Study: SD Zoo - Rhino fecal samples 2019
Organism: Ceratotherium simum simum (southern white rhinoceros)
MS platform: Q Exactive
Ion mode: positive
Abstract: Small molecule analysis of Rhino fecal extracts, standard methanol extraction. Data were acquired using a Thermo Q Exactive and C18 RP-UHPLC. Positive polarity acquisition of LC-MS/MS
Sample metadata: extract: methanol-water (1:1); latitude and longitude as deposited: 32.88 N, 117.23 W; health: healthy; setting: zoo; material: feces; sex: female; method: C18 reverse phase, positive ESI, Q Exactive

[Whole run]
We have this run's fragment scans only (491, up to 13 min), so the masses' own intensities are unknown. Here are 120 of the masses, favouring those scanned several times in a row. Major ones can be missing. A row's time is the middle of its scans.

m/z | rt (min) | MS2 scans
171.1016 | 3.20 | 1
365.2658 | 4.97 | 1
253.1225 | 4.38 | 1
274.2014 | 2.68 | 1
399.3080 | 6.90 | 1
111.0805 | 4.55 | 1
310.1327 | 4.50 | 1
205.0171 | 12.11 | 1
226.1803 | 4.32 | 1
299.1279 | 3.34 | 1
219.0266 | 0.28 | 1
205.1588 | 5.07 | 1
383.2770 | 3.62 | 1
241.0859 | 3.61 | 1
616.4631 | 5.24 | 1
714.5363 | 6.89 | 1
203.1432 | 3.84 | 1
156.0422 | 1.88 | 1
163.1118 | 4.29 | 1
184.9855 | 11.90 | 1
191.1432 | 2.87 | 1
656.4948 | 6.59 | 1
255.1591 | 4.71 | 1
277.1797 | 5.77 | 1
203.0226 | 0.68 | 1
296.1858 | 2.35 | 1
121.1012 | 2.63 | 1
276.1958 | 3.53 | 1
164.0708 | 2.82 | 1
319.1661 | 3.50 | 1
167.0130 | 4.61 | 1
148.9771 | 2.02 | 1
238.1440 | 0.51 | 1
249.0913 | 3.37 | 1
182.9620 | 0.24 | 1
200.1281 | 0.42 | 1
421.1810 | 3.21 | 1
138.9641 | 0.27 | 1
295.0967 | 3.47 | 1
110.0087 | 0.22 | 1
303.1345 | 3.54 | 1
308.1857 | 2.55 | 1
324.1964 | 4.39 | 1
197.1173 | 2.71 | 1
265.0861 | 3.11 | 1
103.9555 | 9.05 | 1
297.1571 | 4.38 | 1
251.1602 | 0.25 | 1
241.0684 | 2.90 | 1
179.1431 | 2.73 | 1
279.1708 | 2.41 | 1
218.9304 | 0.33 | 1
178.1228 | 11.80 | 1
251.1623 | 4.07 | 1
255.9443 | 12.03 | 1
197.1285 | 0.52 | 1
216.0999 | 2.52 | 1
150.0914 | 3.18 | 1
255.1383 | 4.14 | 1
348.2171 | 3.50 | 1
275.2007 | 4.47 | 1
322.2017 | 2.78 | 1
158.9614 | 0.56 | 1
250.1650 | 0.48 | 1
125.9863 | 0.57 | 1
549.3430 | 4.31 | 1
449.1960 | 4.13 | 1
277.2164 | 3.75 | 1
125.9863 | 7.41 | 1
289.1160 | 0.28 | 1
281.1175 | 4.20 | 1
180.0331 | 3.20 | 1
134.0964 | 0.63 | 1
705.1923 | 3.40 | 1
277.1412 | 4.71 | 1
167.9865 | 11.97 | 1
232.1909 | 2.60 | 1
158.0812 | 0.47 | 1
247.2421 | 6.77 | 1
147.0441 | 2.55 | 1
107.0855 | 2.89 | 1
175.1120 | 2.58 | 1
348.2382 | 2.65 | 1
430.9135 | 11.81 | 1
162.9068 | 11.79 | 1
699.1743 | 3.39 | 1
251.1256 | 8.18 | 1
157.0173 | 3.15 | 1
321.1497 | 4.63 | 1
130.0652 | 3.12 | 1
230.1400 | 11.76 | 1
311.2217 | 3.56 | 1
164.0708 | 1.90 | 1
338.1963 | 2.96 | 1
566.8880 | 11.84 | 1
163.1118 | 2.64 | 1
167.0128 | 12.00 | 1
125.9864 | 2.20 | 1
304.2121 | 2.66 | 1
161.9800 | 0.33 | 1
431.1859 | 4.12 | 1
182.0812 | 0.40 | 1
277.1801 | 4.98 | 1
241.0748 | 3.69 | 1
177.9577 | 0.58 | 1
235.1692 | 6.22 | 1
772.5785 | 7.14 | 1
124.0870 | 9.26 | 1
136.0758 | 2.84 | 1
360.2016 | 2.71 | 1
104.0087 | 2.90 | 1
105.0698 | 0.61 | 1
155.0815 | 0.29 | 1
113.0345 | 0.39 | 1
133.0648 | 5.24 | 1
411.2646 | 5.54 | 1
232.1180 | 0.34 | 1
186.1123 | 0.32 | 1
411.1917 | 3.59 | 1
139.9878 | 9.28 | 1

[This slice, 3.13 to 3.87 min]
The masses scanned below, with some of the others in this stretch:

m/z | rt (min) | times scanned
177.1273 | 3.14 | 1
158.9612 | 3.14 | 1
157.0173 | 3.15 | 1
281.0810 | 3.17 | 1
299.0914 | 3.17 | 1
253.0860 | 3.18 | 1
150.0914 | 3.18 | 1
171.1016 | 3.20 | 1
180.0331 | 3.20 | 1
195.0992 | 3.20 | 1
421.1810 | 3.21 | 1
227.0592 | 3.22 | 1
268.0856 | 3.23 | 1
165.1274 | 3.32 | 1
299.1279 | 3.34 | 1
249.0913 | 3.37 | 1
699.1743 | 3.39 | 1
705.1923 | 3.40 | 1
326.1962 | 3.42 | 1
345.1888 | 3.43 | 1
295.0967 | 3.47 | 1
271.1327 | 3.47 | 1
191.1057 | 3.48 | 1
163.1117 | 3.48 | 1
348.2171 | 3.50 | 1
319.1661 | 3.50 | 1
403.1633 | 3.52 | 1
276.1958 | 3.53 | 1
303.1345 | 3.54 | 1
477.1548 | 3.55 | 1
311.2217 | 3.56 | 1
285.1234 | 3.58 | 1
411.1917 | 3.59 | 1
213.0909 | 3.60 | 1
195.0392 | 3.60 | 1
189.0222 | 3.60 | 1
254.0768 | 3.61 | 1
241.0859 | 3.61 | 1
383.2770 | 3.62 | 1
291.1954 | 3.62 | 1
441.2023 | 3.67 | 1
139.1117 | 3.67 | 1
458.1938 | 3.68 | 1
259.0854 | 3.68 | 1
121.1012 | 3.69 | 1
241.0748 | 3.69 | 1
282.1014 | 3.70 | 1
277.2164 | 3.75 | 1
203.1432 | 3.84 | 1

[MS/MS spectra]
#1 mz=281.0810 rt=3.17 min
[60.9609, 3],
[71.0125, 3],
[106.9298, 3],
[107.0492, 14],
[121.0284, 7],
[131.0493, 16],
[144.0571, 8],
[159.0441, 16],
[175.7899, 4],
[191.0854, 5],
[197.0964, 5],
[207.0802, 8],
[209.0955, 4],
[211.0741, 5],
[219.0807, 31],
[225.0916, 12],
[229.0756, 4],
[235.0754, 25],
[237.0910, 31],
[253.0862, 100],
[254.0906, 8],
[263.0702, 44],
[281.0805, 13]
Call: Ion formula C17H13O4+; adduct and structure open. (p = 1.00).
Peak formulas, by exact mass: 107.0492 C7H7O+ | 121.0284 C7H5O2+ | 131.0493 C9H7O+ | 159.0441 C10H7O2+ | 191.0854 C15H11+ | 197.0964 C14H13O+ | 207.0802 C15H11O+ | 219.0807 C16H11O+ | 225.0916 C15H13O2+ | 235.0754 C16H11O2+ | 237.0910 C16H13O2+ | 253.0862 C16H13O3+ | 263.0702 C17H11O3+ | 281.0805 C17H13O4+ precursor

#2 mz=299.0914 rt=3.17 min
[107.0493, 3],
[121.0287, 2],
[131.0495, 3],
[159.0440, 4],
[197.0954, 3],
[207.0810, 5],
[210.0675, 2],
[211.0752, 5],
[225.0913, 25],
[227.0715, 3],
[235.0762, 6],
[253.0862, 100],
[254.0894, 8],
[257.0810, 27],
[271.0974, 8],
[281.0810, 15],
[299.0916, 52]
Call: Ion formula C17H15O5+; adduct and structure open. (p = 1.00).
Peak formulas, by exact mass: 159.0440 C10H7O2+ | 207.0810 C15H11O+ | 211.0752 C14H11O2+ | 225.0913 C15H13O2+ | 235.0762 C16H11O2+ | 253.0862 C16H13O3+ | 257.0810 C15H13O4+ | 271.0974 C16H15O4+ | 281.0810 C17H13O4+ | 299.0916 C17H15O5+ precursor

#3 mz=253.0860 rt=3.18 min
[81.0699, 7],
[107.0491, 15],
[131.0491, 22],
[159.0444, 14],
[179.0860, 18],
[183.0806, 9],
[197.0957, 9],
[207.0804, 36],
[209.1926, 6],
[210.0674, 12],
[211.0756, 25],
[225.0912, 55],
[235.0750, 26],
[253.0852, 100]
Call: Ion formula C16H13O3+; adduct and structure open. (p = 1.00).
Peak formulas, by exact mass: 107.0491 C7H7O+ | 131.0491 C9H7O+ | 159.0444 C10H7O2+ | 179.0860 C14H11+ | 183.0806 C13H11O+ | 197.0957 C14H13O+ | 207.0804 C15H11O+ | 210.0674 C14H10O2+• | 211.0756 C14H11O2+ | 225.0912 C15H13O2+ | 235.0750 C16H11O2+ | 253.0852 C16H13O3+ precursor

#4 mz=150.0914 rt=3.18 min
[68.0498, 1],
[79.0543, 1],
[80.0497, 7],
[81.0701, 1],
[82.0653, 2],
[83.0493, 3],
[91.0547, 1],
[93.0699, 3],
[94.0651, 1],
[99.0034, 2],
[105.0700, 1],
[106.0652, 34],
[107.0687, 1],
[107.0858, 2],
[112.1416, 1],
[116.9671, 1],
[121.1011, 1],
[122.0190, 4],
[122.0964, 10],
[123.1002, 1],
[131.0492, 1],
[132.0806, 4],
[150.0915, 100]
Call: Ion formula C9H12NO+; adduct and structure open. (p = 1.00).
Peak formulas, by exact mass: 80.0497 C5H6N+ | 82.0653 C5H8N+ | 83.0493 C5H7O+ | 93.0699 C7H9+ | 105.0700 C8H9+ | 106.0652 C7H8N+ | 107.0858 C8H11+ | 122.0964 C8H12N+ | 132.0806 C9H10N+ | 150.0915 C9H12NO+ precursor

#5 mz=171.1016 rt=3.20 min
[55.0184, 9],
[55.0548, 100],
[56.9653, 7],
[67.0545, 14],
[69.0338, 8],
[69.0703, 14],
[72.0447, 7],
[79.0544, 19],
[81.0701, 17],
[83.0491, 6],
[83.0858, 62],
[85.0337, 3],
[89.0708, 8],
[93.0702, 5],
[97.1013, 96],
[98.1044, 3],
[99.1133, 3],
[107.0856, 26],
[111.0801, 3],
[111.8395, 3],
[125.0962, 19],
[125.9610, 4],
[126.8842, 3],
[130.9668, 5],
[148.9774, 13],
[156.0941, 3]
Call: Ion formula C9H15O3+; adduct and structure open. (p = 1.00).
Peak formulas, by exact mass: 55.0184 C3H3O+ | 55.0548 C4H7+ | 67.0545 C5H7+ | 69.0338 C4H5O+ | 69.0703 C5H9+ | 79.0544 C6H7+ | 81.0701 C6H9+ | 83.0491 C5H7O+ | 83.0858 C6H11+ | 93.0702 C7H9+ | 97.1013 C7H13+ | 107.0856 C8H11+ | 125.0962 C8H13O+

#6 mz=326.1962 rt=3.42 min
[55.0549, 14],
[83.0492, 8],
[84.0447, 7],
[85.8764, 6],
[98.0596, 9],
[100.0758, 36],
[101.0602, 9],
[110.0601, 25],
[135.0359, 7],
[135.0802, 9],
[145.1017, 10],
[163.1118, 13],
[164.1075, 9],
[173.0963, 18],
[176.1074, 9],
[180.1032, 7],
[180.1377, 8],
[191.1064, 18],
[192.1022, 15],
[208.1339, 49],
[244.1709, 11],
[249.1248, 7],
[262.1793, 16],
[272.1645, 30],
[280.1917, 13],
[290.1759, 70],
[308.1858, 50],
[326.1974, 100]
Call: Ion formula C17H28NO5+; adduct and structure open. (p = 0.99).
Peak formulas, by exact mass: 55.0549 C4H7+ | 83.0492 C5H7O+ | 84.0447 C4H6NO+ | 98.0596 C5H8NO+ | 100.0758 C5H10NO+ | 101.0602 C5H9O2+ | 110.0601 C6H8NO+ | 135.0802 C9H11O+ | 145.1017 C11H13+ | 163.1118 C11H15O+ | 164.1075 C10H14NO+ | 173.0963 C12H13O+ | 176.1074 C11H14NO+ | 180.1377 C11H18NO+ | 191.1064 C12H15O2+ | 192.1022 C11H14NO2+ | 208.1339 C12H18NO2+ | 272.1645 C17H22NO2+ | 280.1917 C16H26NO3+ | 290.1759 C17H24NO3+ | 308.1858 C17H26NO4+ | 326.1974 C17H28NO5+ precursor

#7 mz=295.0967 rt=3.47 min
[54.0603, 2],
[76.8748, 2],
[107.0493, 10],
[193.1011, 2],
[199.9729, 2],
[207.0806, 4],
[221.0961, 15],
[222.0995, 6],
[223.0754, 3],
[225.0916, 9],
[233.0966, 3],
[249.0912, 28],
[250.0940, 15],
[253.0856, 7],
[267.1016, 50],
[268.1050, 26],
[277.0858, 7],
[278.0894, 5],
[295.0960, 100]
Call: Ion formula C18H15O4+; adduct and structure open. (p = 1.00).
Peak formulas, by exact mass: 107.0493 C7H7O+ | 193.1011 C15H13+ | 207.0806 C15H11O+ | 221.0961 C16H13O+ | 223.0754 C15H11O2+ | 225.0916 C15H13O2+ | 233.0966 C17H13O+ | 249.0912 C17H13O2+ | 253.0856 C16H13O3+ | 267.1016 C17H15O3+ | 277.0858 C18H13O3+ | 295.0960 C18H15O4+ precursor

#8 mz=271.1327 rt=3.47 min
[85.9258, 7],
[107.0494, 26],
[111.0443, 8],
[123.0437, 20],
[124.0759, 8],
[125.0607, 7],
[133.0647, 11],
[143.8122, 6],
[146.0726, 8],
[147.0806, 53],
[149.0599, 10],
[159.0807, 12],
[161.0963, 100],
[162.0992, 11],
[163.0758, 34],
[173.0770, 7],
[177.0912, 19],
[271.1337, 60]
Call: Ion formula C17H19O3+; adduct and structure open. (p = 1.00).
Peak formulas, by exact mass: 107.0494 C7H7O+ | 111.0443 C6H7O2+ | 123.0437 C7H7O2+ | 125.0607 C7H9O2+ | 133.0647 C9H9O+ | 147.0806 C10H11O+ | 149.0599 C9H9O2+ | 159.0807 C11H11O+ | 161.0963 C11H13O+ | 163.0758 C10H11O2+ | 177.0912 C11H13O2+ | 271.1337 C17H19O3+ precursor

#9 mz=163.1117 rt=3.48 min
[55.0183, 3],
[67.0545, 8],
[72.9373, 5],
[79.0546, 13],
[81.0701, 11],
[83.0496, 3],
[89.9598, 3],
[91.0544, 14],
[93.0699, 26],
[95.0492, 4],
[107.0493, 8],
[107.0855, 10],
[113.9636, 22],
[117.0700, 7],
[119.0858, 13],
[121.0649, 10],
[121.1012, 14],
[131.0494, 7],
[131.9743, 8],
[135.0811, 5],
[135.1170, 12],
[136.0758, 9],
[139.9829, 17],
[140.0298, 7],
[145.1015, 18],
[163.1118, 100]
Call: Ion formula C11H15O+; adduct and structure open. (p = 1.00).
Peak formulas, by exact mass: 55.0183 C3H3O+ | 67.0545 C5H7+ | 79.0546 C6H7+ | 81.0701 C6H9+ | 83.0496 C5H7O+ | 91.0544 C7H7+ | 93.0699 C7H9+ | 95.0492 C6H7O+ | 107.0493 C7H7O+ | 107.0855 C8H11+ | 117.0700 C9H9+ | 119.0858 C9H11+ | 121.0649 C8H9O+ | 121.1012 C9H13+ | 135.0811 C9H11O+ | 135.1170 C10H15+ | 145.1015 C11H13+ | 163.1118 C11H15O+ precursor

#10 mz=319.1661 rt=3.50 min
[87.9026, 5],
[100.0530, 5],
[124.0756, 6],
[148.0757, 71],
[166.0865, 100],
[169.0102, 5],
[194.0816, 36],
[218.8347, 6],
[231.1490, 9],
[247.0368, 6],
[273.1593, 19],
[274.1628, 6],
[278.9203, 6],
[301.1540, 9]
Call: C17H23N2O4+; most likely C17H22N2O4 as [M+H]+. No structure assigned. (p = 0.94).
Peak formulas, by exact mass: 124.0756 C7H10NO+ | 148.0757 C9H10NO+ | 166.0865 C9H12NO2+ | 194.0816 C10H12NO3+ | 231.1490 C14H19N2O+ | 273.1593 C16H21N2O2+ | 301.1540 C17H21N2O3+

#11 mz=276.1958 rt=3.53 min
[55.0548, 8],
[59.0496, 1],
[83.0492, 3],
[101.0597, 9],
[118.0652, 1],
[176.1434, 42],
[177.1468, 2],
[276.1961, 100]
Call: Ion formula C17H26NO2+; adduct and structure open. (p = 0.99).
Peak formulas, by exact mass: 55.0548 C4H7+ | 83.0492 C5H7O+ | 101.0597 C5H9O2+ | 176.1434 C12H18N+ | 276.1961 C17H26NO2+ precursor

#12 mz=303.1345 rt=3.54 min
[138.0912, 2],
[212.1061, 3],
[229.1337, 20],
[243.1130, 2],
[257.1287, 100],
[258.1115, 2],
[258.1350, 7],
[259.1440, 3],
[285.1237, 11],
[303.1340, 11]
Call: C16H19N2O4+; most likely C16H18N2O4 as [M+H]+. No structure assigned. (p = 0.93).
Structure candidates for C16H18N2O4 [M+H]+, most likely first: C=CC1=C(C)C(=CC2=C(C)C(CCC(=O)O)C(=O)N2)NC1=O: 0.10 | CCC1=C(C)C(=O)NC1=CC1=NC(=O)C(CCC(=O)O)=C1C (in silico): 0.07 | none of these: 0.83
Peak formulas, by exact mass: 229.1337 C14H17N2O+ | 257.1287 C15H17N2O2+ | 285.1237 C16H17N2O3+ | 303.1340 C16H19N2O4+ precursor

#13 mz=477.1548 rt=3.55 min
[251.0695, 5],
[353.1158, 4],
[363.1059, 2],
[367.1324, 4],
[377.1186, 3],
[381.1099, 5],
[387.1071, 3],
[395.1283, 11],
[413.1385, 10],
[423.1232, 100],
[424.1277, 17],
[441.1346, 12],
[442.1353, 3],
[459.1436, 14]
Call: C27H25O8+; most likely C27H24O8 as [M+H]+. No structure assigned. (p = 0.90).
Peak formulas, by exact mass: 395.1283 C26H19O4+ | 413.1385 C26H21O5+ | 423.1232 C27H19O5+ | 441.1346 C27H21O6+ | 459.1436 C27H23O7+

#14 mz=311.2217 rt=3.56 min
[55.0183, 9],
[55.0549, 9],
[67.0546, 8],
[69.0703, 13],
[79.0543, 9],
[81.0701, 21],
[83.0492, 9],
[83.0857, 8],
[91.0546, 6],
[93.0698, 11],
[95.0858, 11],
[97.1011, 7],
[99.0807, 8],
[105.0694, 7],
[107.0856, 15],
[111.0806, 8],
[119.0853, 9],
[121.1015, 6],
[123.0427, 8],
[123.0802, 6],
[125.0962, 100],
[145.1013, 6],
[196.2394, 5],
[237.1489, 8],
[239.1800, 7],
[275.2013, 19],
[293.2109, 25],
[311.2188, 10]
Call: Ion formula C18H31O4+; adduct and structure open. (p = 1.00).
Peak formulas, by exact mass: 55.0183 C3H3O+ | 55.0549 C4H7+ | 67.0546 C5H7+ | 69.0703 C5H9+ | 79.0543 C6H7+ | 81.0701 C6H9+ | 83.0492 C5H7O+ | 83.0857 C6H11+ | 91.0546 C7H7+ | 93.0698 C7H9+ | 95.0858 C7H11+ | 97.1011 C7H13+ | 99.0807 C6H11O+ | 105.0694 C8H9+ | 107.0856 C8H11+ | 111.0806 C7H11O+ | 119.0853 C9H11+ | 121.1015 C9H13+ | 123.0802 C8H11O+ | 125.0962 C8H13O+ | 145.1013 C11H13+ | 237.1489 C14H21O3+ | 239.1800 C18H23+ | 275.2013 C18H27O2+ | 293.2109 C18H29O3+ | 311.2188 C18H31O4+ precursor

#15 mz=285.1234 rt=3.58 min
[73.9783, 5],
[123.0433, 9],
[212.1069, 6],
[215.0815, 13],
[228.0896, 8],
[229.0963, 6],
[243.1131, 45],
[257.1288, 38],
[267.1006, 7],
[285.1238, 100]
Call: Elutes with scan 12, and together they fit one molecule, C16H18N2O4, as [M+H]+ there and [M+H-H2O]+ here. The ion is then C16H17N2O3+.
Structure candidates for C16H16N2O3 [M+H]+, most likely first: CCCc1cc(=O)[nH]c2c1C(=O)C1=C(NC=CC1C)C2=O: 0.06 | CCC1=C(C)C(=O)n2c1cc1c(C)c(C=O)c(C)n1c2=O: 0.04 | none of these: 0.90
Peak formulas, by exact mass: 123.0433 C7H7O2+ | 212.1069 C14H14NO+ | 215.0815 C12H11N2O2+ | 228.0896 C13H12N2O2+• | 243.1131 C14H15N2O2+ | 257.1288 C15H17N2O2+ | 285.1238 C16H17N2O3+ precursor

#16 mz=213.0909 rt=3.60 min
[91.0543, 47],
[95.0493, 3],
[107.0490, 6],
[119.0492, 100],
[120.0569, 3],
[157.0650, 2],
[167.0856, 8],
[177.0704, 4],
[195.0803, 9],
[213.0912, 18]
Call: Ion formula C14H13O2+; adduct and structure open. (p = 1.00).
Peak formulas, by exact mass: 91.0543 C7H7+ | 107.0490 C7H7O+ | 119.0492 C8H7O+ | 167.0856 C13H11+ | 177.0704 C14H9+ | 195.0803 C14H11O+ | 213.0912 C14H13O2+ precursor

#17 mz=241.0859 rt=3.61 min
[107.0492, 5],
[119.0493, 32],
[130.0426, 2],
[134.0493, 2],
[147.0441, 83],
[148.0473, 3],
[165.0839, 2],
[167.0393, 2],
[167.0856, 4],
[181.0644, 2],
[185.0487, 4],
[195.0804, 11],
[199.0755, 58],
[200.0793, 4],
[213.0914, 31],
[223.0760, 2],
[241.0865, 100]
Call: C15H13O3+; most likely C15H12O3 as [M+H]+. No structure assigned. (p = 0.79).
Structure candidates for C15H12O3 [M+H]+, most likely first: 2,3-bis(4-hydroxyphenyl)prop-2-enal, O=CC(=Cc1ccc(O)cc1)c1ccc(O)cc1: 0.06 | 3,3-bis(4-hydroxyphenyl)prop-2-enal, O=CC=C(c1ccc(O)cc1)c1ccc(O)cc1: 0.03 | 3-(4-hydroxyphenyl)-1H-isochromen-7-ol, Oc1ccc(C2=Cc3ccc(O)cc3CO2)cc1: 0.03 | none of these: 0.88
Peak formulas, by exact mass: 107.0492 C7H7O+ | 119.0493 C8H7O+ | 147.0441 C9H7O2+ | 167.0856 C13H11+ | 195.0804 C14H11O+ | 199.0755 C13H11O2+ | 213.0914 C14H13O2+ | 241.0865 C15H13O3+ precursor

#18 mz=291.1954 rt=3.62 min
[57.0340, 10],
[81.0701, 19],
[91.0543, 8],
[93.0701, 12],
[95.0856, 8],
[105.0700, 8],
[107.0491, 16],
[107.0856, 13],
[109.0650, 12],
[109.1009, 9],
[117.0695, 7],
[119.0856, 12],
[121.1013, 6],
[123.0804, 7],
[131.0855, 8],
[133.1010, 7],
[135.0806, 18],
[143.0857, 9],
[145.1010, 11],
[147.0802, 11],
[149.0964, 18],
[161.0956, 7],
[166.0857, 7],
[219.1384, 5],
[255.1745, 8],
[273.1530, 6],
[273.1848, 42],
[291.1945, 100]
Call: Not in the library, but it fragments like FA 18:4;O offset by -2.0157 = -H2. So [M+H]+ of C18H26O3. The scaffold is a hypothesis.
Peak formulas, by exact mass: 81.0701 C6H9+ | 91.0543 C7H7+ | 93.0701 C7H9+ | 95.0856 C7H11+ | 105.0700 C8H9+ | 107.0491 C7H7O+ | 107.0856 C8H11+ | 109.0650 C7H9O+ | 109.1009 C8H13+ | 117.0695 C9H9+ | 119.0856 C9H11+ | 121.1013 C9H13+ | 123.0804 C8H11O+ | 131.0855 C10H11+ | 133.1010 C10H13+ | 135.0806 C9H11O+ | 143.0857 C11H11+ | 145.1010 C11H13+ | 147.0802 C10H11O+ | 149.0964 C10H13O+ | 161.0956 C11H13O+ | 255.1745 C18H23O+ | 273.1848 C18H25O2+ | 291.1945 C18H27O3+ precursor

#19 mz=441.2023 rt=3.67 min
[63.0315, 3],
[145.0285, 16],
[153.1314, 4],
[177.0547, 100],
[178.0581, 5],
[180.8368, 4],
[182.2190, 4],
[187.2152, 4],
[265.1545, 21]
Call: Diferuloyl putrescine, COc1cc(C=CC(=O)NCCCCNC(=O)C=Cc2ccc(O)c(OC)c2)ccc1O; C24H28N2O6, [M+H]+. No standard was run. (p = 0.93). Likely class: Cinnamic acids and derivatives.
Structure candidates for C24H28N2O6 [M+H]+, most likely first: Diferuloyl putrescine, COc1cc(C=CC(=O)NCCCCNC(=O)C=Cc2ccc(O)c(OC)c2)ccc1O: 0.93 | none of these: 0.07
Peak formulas, by exact mass: 145.0285 C9H5O2+ | 177.0547 C10H9O3+ feruloyl acylium | 265.1545 C14H21N2O3+

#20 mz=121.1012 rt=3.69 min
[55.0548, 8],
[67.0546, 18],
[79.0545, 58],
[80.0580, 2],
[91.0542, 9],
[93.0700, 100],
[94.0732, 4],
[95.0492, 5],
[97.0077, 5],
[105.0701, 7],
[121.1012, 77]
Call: Ion formula C9H13+; adduct and structure open. (p = 1.00).
Peak formulas, by exact mass: 55.0548 C4H7+ | 67.0546 C5H7+ | 79.0545 C6H7+ | 91.0542 C7H7+ | 93.0700 C7H9+ | 105.0701 C8H9+ | 121.1012 C9H13+ precursor

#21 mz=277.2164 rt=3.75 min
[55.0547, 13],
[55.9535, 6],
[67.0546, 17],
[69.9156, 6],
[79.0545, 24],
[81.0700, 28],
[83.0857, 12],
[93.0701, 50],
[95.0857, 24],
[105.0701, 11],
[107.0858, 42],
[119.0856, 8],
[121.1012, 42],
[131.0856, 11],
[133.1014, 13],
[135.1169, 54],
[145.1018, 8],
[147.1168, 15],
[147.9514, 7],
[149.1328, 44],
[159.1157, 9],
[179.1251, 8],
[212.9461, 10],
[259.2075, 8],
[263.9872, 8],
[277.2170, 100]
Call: Ion formula C18H29O2+; adduct and structure open. (p = 1.00). Likely class: Fatty Acyls.
Peak formulas, by exact mass: 55.0547 C4H7+ | 67.0546 C5H7+ | 79.0545 C6H7+ | 81.0700 C6H9+ | 83.0857 C6H11+ | 93.0701 C7H9+ | 95.0857 C7H11+ | 105.0701 C8H9+ | 107.0858 C8H11+ | 119.0856 C9H11+ | 121.1012 C9H13+ | 131.0856 C10H11+ | 133.1014 C10H13+ | 135.1169 C10H15+ | 145.1018 C11H13+ | 147.1168 C11H15+ | 149.1328 C11H17+ | 277.2170 C18H29O2+ precursor

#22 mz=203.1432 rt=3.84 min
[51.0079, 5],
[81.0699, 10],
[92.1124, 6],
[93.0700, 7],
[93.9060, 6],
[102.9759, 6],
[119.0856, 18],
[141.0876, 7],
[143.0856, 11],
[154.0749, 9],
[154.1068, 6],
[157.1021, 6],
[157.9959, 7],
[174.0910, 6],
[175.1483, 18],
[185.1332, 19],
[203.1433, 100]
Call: Ion formula C14H19O+; adduct and structure open. (p = 0.95).
Structure candidates for C14H18O [M+H]+, most likely first: O=CC1=C2CCCCC2=CC12CCCC2: 0.10 | CC=C=C1CCCC2=CC(=O)CCC12C: 0.05 | none of these: 0.85
Peak formulas, by exact mass: 81.0699 C6H9+ | 93.0700 C7H9+ | 119.0856 C9H11+ | 143.0856 C11H11+ | 157.1021 C12H13+ | 175.1483 C13H19+ | 185.1332 C14H17+ | 203.1433 C14H19O+ precursor

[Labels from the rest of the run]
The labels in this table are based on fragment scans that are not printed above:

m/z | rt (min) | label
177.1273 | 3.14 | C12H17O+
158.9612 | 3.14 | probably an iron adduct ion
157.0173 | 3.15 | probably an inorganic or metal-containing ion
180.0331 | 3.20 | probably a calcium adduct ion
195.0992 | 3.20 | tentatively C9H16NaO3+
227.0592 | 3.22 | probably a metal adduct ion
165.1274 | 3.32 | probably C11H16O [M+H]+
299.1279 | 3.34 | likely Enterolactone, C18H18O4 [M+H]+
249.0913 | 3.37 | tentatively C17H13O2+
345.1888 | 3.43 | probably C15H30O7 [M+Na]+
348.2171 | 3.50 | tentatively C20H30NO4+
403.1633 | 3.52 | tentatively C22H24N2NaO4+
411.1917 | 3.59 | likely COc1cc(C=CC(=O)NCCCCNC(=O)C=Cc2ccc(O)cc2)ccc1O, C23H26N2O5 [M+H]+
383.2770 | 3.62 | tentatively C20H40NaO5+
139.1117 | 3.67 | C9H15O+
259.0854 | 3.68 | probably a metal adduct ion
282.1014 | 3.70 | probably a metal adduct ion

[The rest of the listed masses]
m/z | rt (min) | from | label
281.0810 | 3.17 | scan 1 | C17H13O4+
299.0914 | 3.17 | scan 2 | C17H15O5+
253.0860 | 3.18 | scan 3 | C16H13O3+
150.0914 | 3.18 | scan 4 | C9H12NO+
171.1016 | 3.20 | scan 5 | C9H15O3+
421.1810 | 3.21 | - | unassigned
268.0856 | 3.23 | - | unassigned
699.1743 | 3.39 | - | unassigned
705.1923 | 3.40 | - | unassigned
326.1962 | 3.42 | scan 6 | C17H28NO5+
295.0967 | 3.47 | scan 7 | C18H15O4+
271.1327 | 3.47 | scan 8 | C17H19O3+
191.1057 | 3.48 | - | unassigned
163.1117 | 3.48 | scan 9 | C11H15O+
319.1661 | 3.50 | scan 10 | probably C17H22N2O4 [M+H]+
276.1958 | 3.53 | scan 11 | C17H26NO2+
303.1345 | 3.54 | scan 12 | probably C16H18N2O4 [M+H]+
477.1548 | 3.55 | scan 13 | probably C27H24O8 [M+H]+
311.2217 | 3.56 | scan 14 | C18H31O4+
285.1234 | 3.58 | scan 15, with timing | probably [M+H-H2O]+ of the molecule that gives 303.1345 (C16H18N2O4)
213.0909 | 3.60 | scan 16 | C14H13O2+
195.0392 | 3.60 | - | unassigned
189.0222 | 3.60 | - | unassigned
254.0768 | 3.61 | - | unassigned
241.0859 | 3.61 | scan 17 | probably C15H12O3 [M+H]+
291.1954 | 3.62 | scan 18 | probably C18H26O3 [M+H]+
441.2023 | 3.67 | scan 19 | Diferuloyl putrescine, C24H28N2O6 [M+H]+
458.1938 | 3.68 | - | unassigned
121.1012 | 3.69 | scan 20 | C9H13+
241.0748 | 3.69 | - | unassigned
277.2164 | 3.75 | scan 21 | C18H29O2+
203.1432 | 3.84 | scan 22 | C14H19O+

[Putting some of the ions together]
- At 3.54 min, 2 masses probably come from one molecule, C16H18N2O4: 303.1345 [M+H]+ and 285.1234 [M+H-H2O]+.